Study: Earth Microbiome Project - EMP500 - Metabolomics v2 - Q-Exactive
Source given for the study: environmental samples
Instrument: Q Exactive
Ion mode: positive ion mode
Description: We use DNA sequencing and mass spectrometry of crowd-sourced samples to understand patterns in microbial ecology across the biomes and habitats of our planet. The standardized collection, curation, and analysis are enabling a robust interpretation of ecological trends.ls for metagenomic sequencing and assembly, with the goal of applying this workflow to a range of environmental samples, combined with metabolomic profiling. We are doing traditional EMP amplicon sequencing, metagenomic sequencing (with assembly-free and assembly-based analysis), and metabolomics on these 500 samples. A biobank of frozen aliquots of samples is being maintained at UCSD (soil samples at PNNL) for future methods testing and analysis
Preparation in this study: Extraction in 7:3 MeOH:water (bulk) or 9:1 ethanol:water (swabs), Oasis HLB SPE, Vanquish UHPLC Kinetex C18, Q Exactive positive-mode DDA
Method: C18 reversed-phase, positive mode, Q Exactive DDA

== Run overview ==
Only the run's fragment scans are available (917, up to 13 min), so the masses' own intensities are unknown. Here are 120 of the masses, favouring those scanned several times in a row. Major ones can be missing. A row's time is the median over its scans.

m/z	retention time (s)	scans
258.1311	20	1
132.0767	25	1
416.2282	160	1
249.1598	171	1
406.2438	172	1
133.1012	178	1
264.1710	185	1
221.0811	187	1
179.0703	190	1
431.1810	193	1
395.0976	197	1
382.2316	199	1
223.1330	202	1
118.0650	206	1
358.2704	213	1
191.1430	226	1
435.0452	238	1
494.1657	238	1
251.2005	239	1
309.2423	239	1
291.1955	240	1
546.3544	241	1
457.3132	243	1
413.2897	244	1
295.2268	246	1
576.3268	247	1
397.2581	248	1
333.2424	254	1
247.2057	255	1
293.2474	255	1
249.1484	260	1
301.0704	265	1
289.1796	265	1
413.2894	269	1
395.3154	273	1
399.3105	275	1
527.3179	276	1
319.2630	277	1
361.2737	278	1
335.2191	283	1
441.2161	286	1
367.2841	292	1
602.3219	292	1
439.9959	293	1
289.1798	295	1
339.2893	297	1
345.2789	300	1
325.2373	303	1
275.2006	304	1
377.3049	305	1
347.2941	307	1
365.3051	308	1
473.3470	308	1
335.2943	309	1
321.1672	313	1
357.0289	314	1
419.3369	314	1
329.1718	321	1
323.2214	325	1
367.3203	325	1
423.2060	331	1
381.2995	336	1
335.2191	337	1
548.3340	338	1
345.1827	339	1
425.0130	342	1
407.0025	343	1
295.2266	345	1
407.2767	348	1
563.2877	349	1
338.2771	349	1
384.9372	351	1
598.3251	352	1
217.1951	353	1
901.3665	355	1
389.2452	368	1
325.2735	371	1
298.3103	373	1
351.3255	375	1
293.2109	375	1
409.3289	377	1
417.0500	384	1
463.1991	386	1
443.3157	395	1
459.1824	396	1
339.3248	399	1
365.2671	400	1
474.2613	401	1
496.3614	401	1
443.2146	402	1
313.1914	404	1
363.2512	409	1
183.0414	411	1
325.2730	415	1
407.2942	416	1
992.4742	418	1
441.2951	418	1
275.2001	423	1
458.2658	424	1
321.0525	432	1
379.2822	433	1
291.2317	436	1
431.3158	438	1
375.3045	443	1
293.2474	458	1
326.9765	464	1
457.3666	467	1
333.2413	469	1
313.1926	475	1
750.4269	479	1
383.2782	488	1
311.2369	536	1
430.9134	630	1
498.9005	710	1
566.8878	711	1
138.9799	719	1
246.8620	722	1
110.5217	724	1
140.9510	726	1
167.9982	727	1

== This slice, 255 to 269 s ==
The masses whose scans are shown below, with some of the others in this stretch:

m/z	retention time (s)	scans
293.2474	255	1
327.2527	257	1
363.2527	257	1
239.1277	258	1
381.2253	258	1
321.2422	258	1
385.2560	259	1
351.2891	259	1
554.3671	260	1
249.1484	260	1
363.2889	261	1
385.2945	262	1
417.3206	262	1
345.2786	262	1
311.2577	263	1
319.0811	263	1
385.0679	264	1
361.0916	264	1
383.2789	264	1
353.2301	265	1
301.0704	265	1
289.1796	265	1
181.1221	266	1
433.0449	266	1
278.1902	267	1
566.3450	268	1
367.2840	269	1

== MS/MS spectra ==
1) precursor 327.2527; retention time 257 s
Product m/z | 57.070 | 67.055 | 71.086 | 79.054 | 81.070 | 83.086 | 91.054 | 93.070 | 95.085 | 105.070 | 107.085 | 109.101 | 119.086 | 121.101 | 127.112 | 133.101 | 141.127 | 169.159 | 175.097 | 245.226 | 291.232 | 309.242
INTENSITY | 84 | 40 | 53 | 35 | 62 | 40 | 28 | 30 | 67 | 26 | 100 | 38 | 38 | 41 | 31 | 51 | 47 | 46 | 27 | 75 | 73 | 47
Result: C19H35O4+; most likely C19H34O4 as [M+H]+. No structure assigned.
Peak formulas, by exact mass:
  m/z 57.070 C4H9+
  m/z 67.055 C5H7+
  m/z 71.086 C5H11+
  m/z 79.054 C6H7+
  m/z 81.070 C6H9+
  m/z 83.086 C6H11+
  m/z 91.054 C7H7+
  m/z 93.070 C7H9+
  m/z 95.085 C7H11+
  m/z 105.070 C8H9+
  m/z 107.085 C8H11+
  m/z 109.101 C8H13+
  m/z 119.086 C9H11+
  m/z 127.112 C8H15O+
  m/z 141.127 C9H17O+
  m/z 169.159 C11H21O+
  m/z 175.097 C8H15O4+
  m/z 245.226 C18H29+
  m/z 291.232 C19H31O2+
  m/z 309.242 C19H33O3+

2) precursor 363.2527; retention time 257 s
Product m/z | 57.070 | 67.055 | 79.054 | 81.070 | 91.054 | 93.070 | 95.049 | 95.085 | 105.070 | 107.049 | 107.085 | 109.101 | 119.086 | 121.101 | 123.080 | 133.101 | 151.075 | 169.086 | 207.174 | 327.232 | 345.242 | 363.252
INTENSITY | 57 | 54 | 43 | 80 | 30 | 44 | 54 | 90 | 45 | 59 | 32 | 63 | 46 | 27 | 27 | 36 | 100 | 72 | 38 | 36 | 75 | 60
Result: Ion formula C22H35O4+; adduct and structure open.
Peak formulas, by exact mass:
  m/z 57.070 C4H9+
  m/z 67.055 C5H7+
  m/z 79.054 C6H7+
  m/z 81.070 C6H9+
  m/z 91.054 C7H7+
  m/z 93.070 C7H9+
  m/z 95.049 C6H7O+
  m/z 95.085 C7H11+
  m/z 105.070 C8H9+
  m/z 107.049 C7H7O+
  m/z 107.085 C8H11+
  m/z 109.101 C8H13+
  m/z 119.086 C9H11+
  m/z 123.080 C8H11O+
  m/z 151.075 C9H11O2+
  m/z 169.086 C9H13O3+
  m/z 207.174 C14H23O+
  m/z 327.232 C22H31O2+
  m/z 345.242 C22H33O3+
  m/z 363.252 C22H35O4+ (precursor)

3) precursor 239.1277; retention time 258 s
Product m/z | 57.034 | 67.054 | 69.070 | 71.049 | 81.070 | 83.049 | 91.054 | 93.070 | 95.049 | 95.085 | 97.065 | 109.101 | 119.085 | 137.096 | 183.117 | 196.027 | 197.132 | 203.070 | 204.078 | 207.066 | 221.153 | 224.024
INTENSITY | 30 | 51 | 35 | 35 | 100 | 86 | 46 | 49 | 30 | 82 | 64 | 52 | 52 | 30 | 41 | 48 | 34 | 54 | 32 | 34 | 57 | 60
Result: Ion formula C13H19O4+; adduct and structure open.
Peak formulas, by exact mass:
  m/z 57.034 C3H5O+
  m/z 67.054 C5H7+
  m/z 69.070 C5H9+
  m/z 71.049 C4H7O+
  m/z 81.070 C6H9+
  m/z 83.049 C5H7O+
  m/z 91.054 C7H7+
  m/z 93.070 C7H9+
  m/z 95.049 C6H7O+
  m/z 95.085 C7H11+
  m/z 97.065 C6H9O+
  m/z 109.101 C8H13+
  m/z 119.085 C9H11+
  m/z 137.096 C9H13O+

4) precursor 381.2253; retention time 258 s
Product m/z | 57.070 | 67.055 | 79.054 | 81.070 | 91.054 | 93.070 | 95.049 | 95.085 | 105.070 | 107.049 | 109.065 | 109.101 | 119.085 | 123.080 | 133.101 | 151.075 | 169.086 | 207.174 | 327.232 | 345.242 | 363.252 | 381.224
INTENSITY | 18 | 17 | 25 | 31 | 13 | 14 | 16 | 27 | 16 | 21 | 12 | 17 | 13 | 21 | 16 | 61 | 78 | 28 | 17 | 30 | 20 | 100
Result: By mass alone: 151.075 C9H11O2+, 123.080 C8H11O+, 119.085 C9H11+, 109.101 C8H13+, 109.065 C7H9O+, 107.049 C7H7O+, 105.070 C8H9+, 95.085 C7H11+, 95.049 C6H7O+, 93.070 C7H9+, 91.054 C7H7+, 81.070 C6H9+, 79.054 C6H7+, 67.055 C5H7+, 57.070 C4H9+. Often a marker: 91.054 (benzyl or tropylium); isomers are possible. No confident formula. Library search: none.

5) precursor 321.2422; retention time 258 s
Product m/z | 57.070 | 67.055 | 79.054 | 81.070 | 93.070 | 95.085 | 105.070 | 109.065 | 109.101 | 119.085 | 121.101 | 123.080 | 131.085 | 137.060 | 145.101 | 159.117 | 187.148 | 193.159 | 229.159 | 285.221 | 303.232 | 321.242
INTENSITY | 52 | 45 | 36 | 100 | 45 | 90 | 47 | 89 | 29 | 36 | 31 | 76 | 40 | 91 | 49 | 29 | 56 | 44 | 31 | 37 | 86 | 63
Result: Ion formula C20H33O3+; adduct and structure open.
Peak formulas, by exact mass:
  m/z 57.070 C4H9+
  m/z 67.055 C5H7+
  m/z 79.054 C6H7+
  m/z 81.070 C6H9+
  m/z 93.070 C7H9+
  m/z 95.085 C7H11+
  m/z 105.070 C8H9+
  m/z 109.065 C7H9O+
  m/z 109.101 C8H13+
  m/z 119.085 C9H11+
  m/z 123.080 C8H11O+
  m/z 137.060 C8H9O2+
  m/z 159.117 C12H15+
  m/z 187.148 C14H19+
  m/z 193.159 C13H21O+
  m/z 285.221 C20H29O+
  m/z 303.232 C20H31O2+
  m/z 321.242 C20H33O3+ (precursor)

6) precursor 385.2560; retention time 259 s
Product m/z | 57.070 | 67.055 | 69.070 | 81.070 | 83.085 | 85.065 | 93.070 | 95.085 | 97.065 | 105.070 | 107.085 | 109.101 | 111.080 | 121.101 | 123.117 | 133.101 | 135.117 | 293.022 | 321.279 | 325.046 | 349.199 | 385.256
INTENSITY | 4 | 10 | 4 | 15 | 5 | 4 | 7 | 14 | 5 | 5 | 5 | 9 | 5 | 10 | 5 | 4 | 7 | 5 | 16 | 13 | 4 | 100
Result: By mass alone: 111.080 C7H11O+, 109.101 C8H13+, 107.085 C8H11+, 105.070 C8H9+, 97.065 C6H9O+, 95.085 C7H11+, 93.070 C7H9+, 85.065 C5H9O+, 83.085 C6H11+, 81.070 C6H9+, 69.070 C5H9+, 67.055 C5H7+, 57.070 C4H9+. No confident formula. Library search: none.

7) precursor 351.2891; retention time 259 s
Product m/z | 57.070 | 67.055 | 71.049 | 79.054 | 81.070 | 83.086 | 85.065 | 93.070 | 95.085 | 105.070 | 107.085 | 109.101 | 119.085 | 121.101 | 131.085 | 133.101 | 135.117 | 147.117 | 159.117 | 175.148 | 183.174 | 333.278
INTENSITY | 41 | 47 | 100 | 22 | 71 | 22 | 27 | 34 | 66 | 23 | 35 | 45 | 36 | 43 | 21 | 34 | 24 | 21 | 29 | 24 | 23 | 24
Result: Level 3: related to FA 20:3, with +C2H4O (+44.0262 Da). Ion C22H39O3+, neutral C22H38O3. The scaffold is a hypothesis.
Peak formulas, by exact mass:
  m/z 57.070 C4H9+
  m/z 67.055 C5H7+
  m/z 79.054 C6H7+
  m/z 81.070 C6H9+
  m/z 83.086 C6H11+
  m/z 85.065 C5H9O+
  m/z 93.070 C7H9+
  m/z 95.085 C7H11+
  m/z 105.070 C8H9+
  m/z 107.085 C8H11+
  m/z 109.101 C8H13+
  m/z 119.085 C9H11+
  m/z 159.117 C12H15+
  m/z 175.148 C13H19+
  m/z 333.278 C22H37O2+

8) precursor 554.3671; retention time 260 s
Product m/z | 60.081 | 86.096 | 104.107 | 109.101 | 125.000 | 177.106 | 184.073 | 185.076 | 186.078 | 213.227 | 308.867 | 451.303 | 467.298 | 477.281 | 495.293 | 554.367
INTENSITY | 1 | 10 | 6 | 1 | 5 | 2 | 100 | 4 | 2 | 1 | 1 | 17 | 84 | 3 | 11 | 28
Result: Mass differences fit C3H9N to 495.293. By mass alone: 104.107 C5H14NO+, 86.096 C5H12N+. Tentative formulas, best first: C28H53NNaO8+ 0.16. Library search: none.

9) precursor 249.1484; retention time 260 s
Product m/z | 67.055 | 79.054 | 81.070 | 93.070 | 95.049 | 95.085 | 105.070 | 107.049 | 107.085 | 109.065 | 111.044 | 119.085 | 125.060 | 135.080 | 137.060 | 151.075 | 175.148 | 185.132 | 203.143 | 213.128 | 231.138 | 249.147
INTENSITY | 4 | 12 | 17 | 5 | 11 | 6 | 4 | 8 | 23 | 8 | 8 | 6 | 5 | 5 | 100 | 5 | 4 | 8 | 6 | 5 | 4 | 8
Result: C15H21O3+; most likely C15H20O3 as [M+H]+. No structure assigned.
Peak formulas, by exact mass:
  m/z 67.055 C5H7+
  m/z 79.054 C6H7+
  m/z 81.070 C6H9+
  m/z 93.070 C7H9+
  m/z 95.049 C6H7O+
  m/z 95.085 C7H11+
  m/z 107.049 C7H7O+
  m/z 107.085 C8H11+
  m/z 109.065 C7H9O+
  m/z 111.044 C6H7O2+
  m/z 119.085 C9H11+
  m/z 125.060 C7H9O2+
  m/z 135.080 C9H11O+
  m/z 137.060 C8H9O2+
  m/z 151.075 C9H11O2+
  m/z 185.132 C14H17+
  m/z 203.143 C14H19O+
  m/z 213.128 C15H17O+
  m/z 249.147 C15H21O3+ (precursor)

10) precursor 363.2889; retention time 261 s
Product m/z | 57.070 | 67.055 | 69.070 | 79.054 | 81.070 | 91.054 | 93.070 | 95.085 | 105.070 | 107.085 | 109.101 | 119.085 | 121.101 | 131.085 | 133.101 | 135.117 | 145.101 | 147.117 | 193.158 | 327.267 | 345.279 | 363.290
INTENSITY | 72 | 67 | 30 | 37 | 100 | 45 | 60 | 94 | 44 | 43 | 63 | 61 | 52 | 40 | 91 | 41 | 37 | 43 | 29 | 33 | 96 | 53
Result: Ion formula C23H39O3+; adduct and structure open.
Peak formulas, by exact mass:
  m/z 57.070 C4H9+
  m/z 67.055 C5H7+
  m/z 69.070 C5H9+
  m/z 79.054 C6H7+
  m/z 81.070 C6H9+
  m/z 91.054 C7H7+
  m/z 93.070 C7H9+
  m/z 95.085 C7H11+
  m/z 105.070 C8H9+
  m/z 107.085 C8H11+
  m/z 109.101 C8H13+
  m/z 119.085 C9H11+
  m/z 193.158 C13H21O+
  m/z 327.267 C23H35O+
  m/z 345.279 C23H37O2+
  m/z 363.290 C23H39O3+ (precursor)

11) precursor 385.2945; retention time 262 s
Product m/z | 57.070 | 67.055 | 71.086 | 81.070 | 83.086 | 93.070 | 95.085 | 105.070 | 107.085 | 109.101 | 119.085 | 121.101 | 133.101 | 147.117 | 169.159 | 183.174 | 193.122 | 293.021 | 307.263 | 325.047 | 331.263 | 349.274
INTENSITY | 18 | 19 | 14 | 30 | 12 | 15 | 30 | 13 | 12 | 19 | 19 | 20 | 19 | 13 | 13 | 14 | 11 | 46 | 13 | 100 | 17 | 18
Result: Ion formula C22H41O5+; adduct and structure open. This scan alone may not settle the call.
Peak formulas, by exact mass:
  m/z 57.070 C4H9+
  m/z 67.055 C5H7+
  m/z 71.086 C5H11+
  m/z 81.070 C6H9+
  m/z 83.086 C6H11+
  m/z 93.070 C7H9+
  m/z 95.085 C7H11+
  m/z 105.070 C8H9+
  m/z 107.085 C8H11+
  m/z 109.101 C8H13+
  m/z 119.085 C9H11+
  m/z 169.159 C11H21O+
  m/z 183.174 C12H23O+
  m/z 193.122 C12H17O2+
  m/z 307.263 C20H35O2+
  m/z 331.263 C22H35O2+
  m/z 349.274 C22H37O3+

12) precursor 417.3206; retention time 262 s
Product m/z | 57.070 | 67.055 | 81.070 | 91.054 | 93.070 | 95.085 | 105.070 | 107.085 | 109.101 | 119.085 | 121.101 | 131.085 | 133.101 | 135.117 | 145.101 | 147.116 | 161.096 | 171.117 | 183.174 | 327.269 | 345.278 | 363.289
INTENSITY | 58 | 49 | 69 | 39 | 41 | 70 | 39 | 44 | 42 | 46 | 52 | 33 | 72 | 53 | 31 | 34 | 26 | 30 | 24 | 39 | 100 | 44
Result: Tentative composition C23H45O6+.
Peak formulas, by exact mass:
  m/z 57.070 C4H9+
  m/z 67.055 C5H7+
  m/z 81.070 C6H9+
  m/z 91.054 C7H7+
  m/z 93.070 C7H9+
  m/z 95.085 C7H11+
  m/z 105.070 C8H9+
  m/z 107.085 C8H11+
  m/z 109.101 C8H13+
  m/z 119.085 C9H11+
  m/z 161.096 C11H13O+
  m/z 171.117 C13H15+
  m/z 183.174 C12H23O+
  m/z 327.269 C23H35O+
  m/z 345.278 C23H37O2+
  m/z 363.289 C23H39O3+

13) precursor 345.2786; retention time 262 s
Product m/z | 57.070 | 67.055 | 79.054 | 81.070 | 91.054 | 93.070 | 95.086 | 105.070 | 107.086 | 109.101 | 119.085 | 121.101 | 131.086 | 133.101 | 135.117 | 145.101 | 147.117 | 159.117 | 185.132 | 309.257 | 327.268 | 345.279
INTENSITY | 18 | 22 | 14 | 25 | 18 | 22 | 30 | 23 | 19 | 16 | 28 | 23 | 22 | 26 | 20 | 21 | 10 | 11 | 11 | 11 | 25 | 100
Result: Ion formula C23H37O2+; adduct and structure open.
Peak formulas, by exact mass:
  m/z 57.070 C4H9+
  m/z 67.055 C5H7+
  m/z 79.054 C6H7+
  m/z 81.070 C6H9+
  m/z 91.054 C7H7+
  m/z 93.070 C7H9+
  m/z 95.086 C7H11+
  m/z 105.070 C8H9+
  m/z 107.086 C8H11+
  m/z 109.101 C8H13+
  m/z 119.085 C9H11+
  m/z 159.117 C12H15+
  m/z 185.132 C14H17+
  m/z 309.257 C23H33+
  m/z 327.268 C23H35O+
  m/z 345.279 C23H37O2+ (precursor)

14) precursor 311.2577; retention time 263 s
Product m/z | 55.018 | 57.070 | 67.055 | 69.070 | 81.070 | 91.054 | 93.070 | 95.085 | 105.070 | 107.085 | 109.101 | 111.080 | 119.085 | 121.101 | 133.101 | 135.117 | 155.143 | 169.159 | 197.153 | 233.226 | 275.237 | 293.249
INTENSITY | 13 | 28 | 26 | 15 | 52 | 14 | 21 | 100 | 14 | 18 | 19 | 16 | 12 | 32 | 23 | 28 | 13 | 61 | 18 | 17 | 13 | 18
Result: Level 3: related to the [M+H-H2O]+ ion of 8-hydroxy-8-(3-octyloxiran-2-yl)octanoic acid, CCCCCCCCC1OC1C(O)CCCCCCC(=O)O, with +CH2 (+14.0157 Da). That gives C19H35O3+. Suggests one more CH2 (methylated form or homolog). The scaffold is a hypothesis.
Peak formulas, by exact mass:
  m/z 57.070 C4H9+
  m/z 67.055 C5H7+
  m/z 69.070 C5H9+
  m/z 81.070 C6H9+
  m/z 93.070 C7H9+
  m/z 95.085 C7H11+
  m/z 105.070 C8H9+
  m/z 107.085 C8H11+
  m/z 109.101 C8H13+
  m/z 111.080 C7H11O+
  m/z 119.085 C9H11+
  m/z 155.143 C10H19O+
  m/z 169.159 C11H21O+
  m/z 197.153 C12H21O2+
  m/z 233.226 C17H29+
  m/z 275.237 C19H31O+

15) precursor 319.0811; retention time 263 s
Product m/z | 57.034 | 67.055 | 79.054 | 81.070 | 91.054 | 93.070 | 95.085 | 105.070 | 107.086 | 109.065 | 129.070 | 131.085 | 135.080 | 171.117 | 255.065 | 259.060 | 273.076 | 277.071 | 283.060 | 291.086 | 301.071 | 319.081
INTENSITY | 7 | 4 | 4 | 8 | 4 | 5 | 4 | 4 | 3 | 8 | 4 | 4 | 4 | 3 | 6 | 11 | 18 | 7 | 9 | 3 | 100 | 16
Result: Ion formula C16H15O7+; adduct and structure open.
Peak formulas, by exact mass:
  m/z 57.034 C3H5O+
  m/z 79.054 C6H7+
  m/z 81.070 C6H9+
  m/z 91.054 C7H7+
  m/z 93.070 C7H9+
  m/z 105.070 C8H9+
  m/z 109.065 C7H9O+
  m/z 255.065 C15H11O4+
  m/z 259.060 C14H11O5+
  m/z 273.076 C15H13O5+
  m/z 277.071 C14H13O6+
  m/z 283.060 C16H11O5+
  m/z 301.071 C16H13O6+
  m/z 319.081 C16H15O7+ (precursor)

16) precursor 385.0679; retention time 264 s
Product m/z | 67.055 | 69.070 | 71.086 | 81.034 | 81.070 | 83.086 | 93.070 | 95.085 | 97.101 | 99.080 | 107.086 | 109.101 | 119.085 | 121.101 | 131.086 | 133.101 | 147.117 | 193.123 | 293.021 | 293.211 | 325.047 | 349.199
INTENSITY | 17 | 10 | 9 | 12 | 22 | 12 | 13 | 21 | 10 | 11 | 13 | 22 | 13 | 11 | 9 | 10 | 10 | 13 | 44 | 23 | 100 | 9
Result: Mass differences fit C2H4O2 to 325.047. By mass alone: 119.085 C9H11+, 109.101 C8H13+, 107.086 C8H11+, 99.080 C6H11O+, 97.101 C7H13+, 95.085 C7H11+, 93.070 C7H9+, 83.086 C6H11+, 81.070 C6H9+, 81.034 C5H5O+, 71.086 C5H11+, 69.070 C5H9+, 67.055 C5H7+. Tentative formulas, best first: C16H18O9P+ 0.20; C17H18ClO8+ 0.11; C21H14NaO6+ 0.09. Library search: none.

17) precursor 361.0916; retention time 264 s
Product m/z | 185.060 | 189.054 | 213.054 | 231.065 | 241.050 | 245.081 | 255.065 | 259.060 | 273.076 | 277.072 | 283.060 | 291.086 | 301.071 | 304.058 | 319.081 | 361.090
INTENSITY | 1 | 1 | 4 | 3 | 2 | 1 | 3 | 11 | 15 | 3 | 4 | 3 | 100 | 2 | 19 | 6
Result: Ion formula C18H17O8+; adduct and structure open.
Peak formulas, by exact mass:
  m/z 259.060 C14H11O5+
  m/z 273.076 C15H13O5+
  m/z 283.060 C16H11O5+
  m/z 301.071 C16H13O6+
  m/z 319.081 C16H15O7+
  m/z 361.090 C18H17O8+ (precursor)

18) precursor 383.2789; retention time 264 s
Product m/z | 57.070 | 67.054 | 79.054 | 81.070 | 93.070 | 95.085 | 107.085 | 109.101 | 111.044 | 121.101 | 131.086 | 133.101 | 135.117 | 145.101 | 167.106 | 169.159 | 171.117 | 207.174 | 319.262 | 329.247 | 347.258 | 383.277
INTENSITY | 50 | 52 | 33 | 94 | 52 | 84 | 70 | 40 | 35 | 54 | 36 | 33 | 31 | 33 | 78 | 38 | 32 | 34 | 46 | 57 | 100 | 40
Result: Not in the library, but it fragments like Protolichesterinic acid (C=C1C(=O)OC(CCCCCCCCCCCCC)C1C(=O)O) offset by +58.0419 = +C3H6O. Likely C22H38O5, observed as [M+H]+. The scaffold is a hypothesis.
Peak formulas, by exact mass:
  m/z 57.070 C4H9+
  m/z 67.054 C5H7+
  m/z 79.054 C6H7+
  m/z 81.070 C6H9+
  m/z 93.070 C7H9+
  m/z 95.085 C7H11+
  m/z 107.085 C8H11+
  m/z 109.101 C8H13+
  m/z 167.106 C10H15O2+
  m/z 207.174 C14H23O+
  m/z 319.262 C21H35O2+
  m/z 329.247 C22H33O2+
  m/z 347.258 C22H35O3+
  m/z 383.277 C22H39O5+ (precursor)

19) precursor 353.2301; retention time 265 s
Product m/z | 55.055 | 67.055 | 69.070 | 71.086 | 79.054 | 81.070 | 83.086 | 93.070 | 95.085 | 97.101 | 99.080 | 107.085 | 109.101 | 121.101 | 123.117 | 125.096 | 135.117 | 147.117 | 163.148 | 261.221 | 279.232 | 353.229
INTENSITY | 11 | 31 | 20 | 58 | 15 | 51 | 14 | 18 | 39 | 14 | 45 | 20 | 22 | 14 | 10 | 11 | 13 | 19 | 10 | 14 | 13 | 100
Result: Tentative composition C18H34NaO5+.
Peak formulas, by exact mass:
  m/z 55.055 C4H7+
  m/z 67.055 C5H7+
  m/z 69.070 C5H9+
  m/z 71.086 C5H11+
  m/z 79.054 C6H7+
  m/z 81.070 C6H9+
  m/z 83.086 C6H11+
  m/z 93.070 C7H9+
  m/z 95.085 C7H11+
  m/z 97.101 C7H13+
  m/z 99.080 C6H11O+
  m/z 107.085 C8H11+
  m/z 109.101 C8H13+
  m/z 125.096 C8H13O+
  m/z 163.148 C12H19+
  m/z 261.221 C18H29O+
  m/z 279.232 C18H31O2+
  m/z 353.229 C18H34NaO5+ (precursor)

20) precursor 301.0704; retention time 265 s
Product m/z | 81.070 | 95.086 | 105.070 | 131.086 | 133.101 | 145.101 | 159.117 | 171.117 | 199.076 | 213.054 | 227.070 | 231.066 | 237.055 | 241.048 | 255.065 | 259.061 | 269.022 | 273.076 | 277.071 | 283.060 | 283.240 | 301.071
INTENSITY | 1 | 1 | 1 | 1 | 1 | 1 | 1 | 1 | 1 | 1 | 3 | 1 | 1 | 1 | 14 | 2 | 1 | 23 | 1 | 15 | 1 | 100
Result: Ion formula C16H13O6+; adduct and structure open.
Peak formulas, by exact mass:
  m/z 227.070 C14H11O3+
  m/z 231.066 C13H11O4+
  m/z 237.055 C15H9O3+
  m/z 255.065 C15H11O4+
  m/z 259.061 C14H11O5+
  m/z 273.076 C15H13O5+
  m/z 283.060 C16H11O5+
  m/z 301.071 C16H13O6+ (precursor)

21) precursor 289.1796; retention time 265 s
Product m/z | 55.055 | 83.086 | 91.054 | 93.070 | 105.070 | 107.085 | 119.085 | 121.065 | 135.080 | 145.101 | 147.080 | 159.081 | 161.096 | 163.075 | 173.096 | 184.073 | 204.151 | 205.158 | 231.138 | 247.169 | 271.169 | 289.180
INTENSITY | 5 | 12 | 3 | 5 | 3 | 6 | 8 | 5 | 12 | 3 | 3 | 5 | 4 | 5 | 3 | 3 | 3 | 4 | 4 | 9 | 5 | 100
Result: Ion formula C18H25O3+; adduct and structure open.
Peak formulas, by exact mass:
  m/z 55.055 C4H7+
  m/z 83.086 C6H11+
  m/z 91.054 C7H7+
  m/z 93.070 C7H9+
  m/z 105.070 C8H9+
  m/z 107.085 C8H11+
  m/z 119.085 C9H11+
  m/z 121.065 C8H9O+
  m/z 135.080 C9H11O+
  m/z 147.080 C10H11O+
  m/z 159.081 C11H11O+
  m/z 161.096 C11H13O+
  m/z 163.075 C10H11O2+
  m/z 173.096 C12H13O+
  m/z 204.151 C14H20O+•
  m/z 205.158 C14H21O+
  m/z 231.138 C15H19O2+
  m/z 247.169 C16H23O2+
  m/z 271.169 C18H23O2+
  m/z 289.180 C18H25O3+ (precursor)

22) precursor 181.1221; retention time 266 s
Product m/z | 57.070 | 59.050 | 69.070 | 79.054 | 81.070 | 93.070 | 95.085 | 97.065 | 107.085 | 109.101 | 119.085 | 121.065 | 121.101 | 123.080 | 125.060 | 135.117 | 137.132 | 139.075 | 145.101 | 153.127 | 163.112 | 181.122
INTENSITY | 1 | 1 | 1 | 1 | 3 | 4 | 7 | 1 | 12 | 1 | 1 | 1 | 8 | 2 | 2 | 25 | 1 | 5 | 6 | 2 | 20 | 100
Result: C11H16O2, seen as [M+H]+. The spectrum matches Dihydroactinidiolide, CC1(C)CCCC2(C)OC(=O)C=C12 (MSI level 2).
Peak formulas, by exact mass:
  m/z 57.070 C4H9+
  m/z 59.050 C3H7O+
  m/z 69.070 C5H9+
  m/z 79.054 C6H7+
  m/z 81.070 C6H9+
  m/z 93.070 C7H9+
  m/z 95.085 C7H11+
  m/z 97.065 C6H9O+
  m/z 107.085 C8H11+
  m/z 109.101 C8H13+
  m/z 119.085 C9H11+
  m/z 121.065 C8H9O+
  m/z 123.080 C8H11O+
  m/z 125.060 C7H9O2+
  m/z 137.132 C10H17+
  m/z 139.075 C8H11O2+
  m/z 153.127 C10H17O+
  m/z 163.112 C11H15O+
  m/z 181.122 C11H17O2+ (precursor)

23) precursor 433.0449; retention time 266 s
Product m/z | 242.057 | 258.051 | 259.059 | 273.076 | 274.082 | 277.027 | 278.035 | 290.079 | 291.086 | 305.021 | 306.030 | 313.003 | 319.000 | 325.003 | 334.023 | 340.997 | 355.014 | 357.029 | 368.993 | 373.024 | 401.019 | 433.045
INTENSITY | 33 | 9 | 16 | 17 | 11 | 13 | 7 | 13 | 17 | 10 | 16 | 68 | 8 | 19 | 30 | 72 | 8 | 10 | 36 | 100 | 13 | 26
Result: Reads as metal adduct ion.

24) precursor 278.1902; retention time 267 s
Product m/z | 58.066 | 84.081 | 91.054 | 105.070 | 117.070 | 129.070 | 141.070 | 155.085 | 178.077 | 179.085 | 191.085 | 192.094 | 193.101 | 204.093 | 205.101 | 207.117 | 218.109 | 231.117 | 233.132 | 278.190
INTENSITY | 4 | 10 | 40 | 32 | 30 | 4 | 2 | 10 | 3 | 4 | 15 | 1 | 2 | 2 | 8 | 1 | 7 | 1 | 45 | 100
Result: [M+H]+, C20H23N, CN(C)CCC=C1c2ccccc2CCc2ccccc21, Amitriptyline [level 2] No standard was run, so an isomer is possible.
Peak formulas, by exact mass:
  m/z 58.066 C3H8N+ dimethyliminium
  m/z 84.081 C5H10N+
  m/z 91.054 C7H7+ benzyl/tropylium
  m/z 105.070 C8H9+
  m/z 117.070 C9H9+
  m/z 129.070 C10H9+
  m/z 141.070 C11H9+
  m/z 155.085 C12H11+
  m/z 179.085 C14H11+
  m/z 191.085 C15H11+
  m/z 193.101 C15H13+
  m/z 205.101 C16H13+ from *C=C1c2ccccc2CCc2ccccc21
  m/z 207.117 C16H15+ from *C=C1c2ccccc2CCc2ccccc21
  m/z 218.109 C17H14+•
  m/z 233.132 C18H17+
  m/z 278.190 C20H24N+ (precursor)

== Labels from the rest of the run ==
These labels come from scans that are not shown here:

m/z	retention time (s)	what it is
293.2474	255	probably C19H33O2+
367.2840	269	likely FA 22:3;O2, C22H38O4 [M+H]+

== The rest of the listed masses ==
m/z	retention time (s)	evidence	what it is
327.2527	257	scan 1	probably C19H34O4 [M+H]+
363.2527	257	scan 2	C22H35O4+
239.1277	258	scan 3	C13H19O4+
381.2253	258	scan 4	not assigned
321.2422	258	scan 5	C20H33O3+
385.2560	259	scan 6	not assigned
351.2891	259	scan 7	C22H39O3+
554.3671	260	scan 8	not assigned
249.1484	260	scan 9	probably C15H20O3 [M+H]+
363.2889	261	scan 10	C23H39O3+
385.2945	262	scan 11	probably C22H41O5+
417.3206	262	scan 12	tentatively C23H45O6+
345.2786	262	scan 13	C23H37O2+
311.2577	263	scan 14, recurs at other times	C19H35O3+ (perhaps background, or a peak's tail)
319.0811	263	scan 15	C16H15O7+
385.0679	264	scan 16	not assigned
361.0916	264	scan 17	C18H17O8+
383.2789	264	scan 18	probably C22H38O5 [M+H]+
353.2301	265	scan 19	tentatively C18H34NaO5+
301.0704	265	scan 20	C16H13O6+
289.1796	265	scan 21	C18H25O3+
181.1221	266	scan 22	putatively Dihydroactinidiolide, C11H16O2 [M+H]+
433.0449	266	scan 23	probably a metal adduct ion
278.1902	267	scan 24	putatively Amitriptyline, C20H23N [M+H]+
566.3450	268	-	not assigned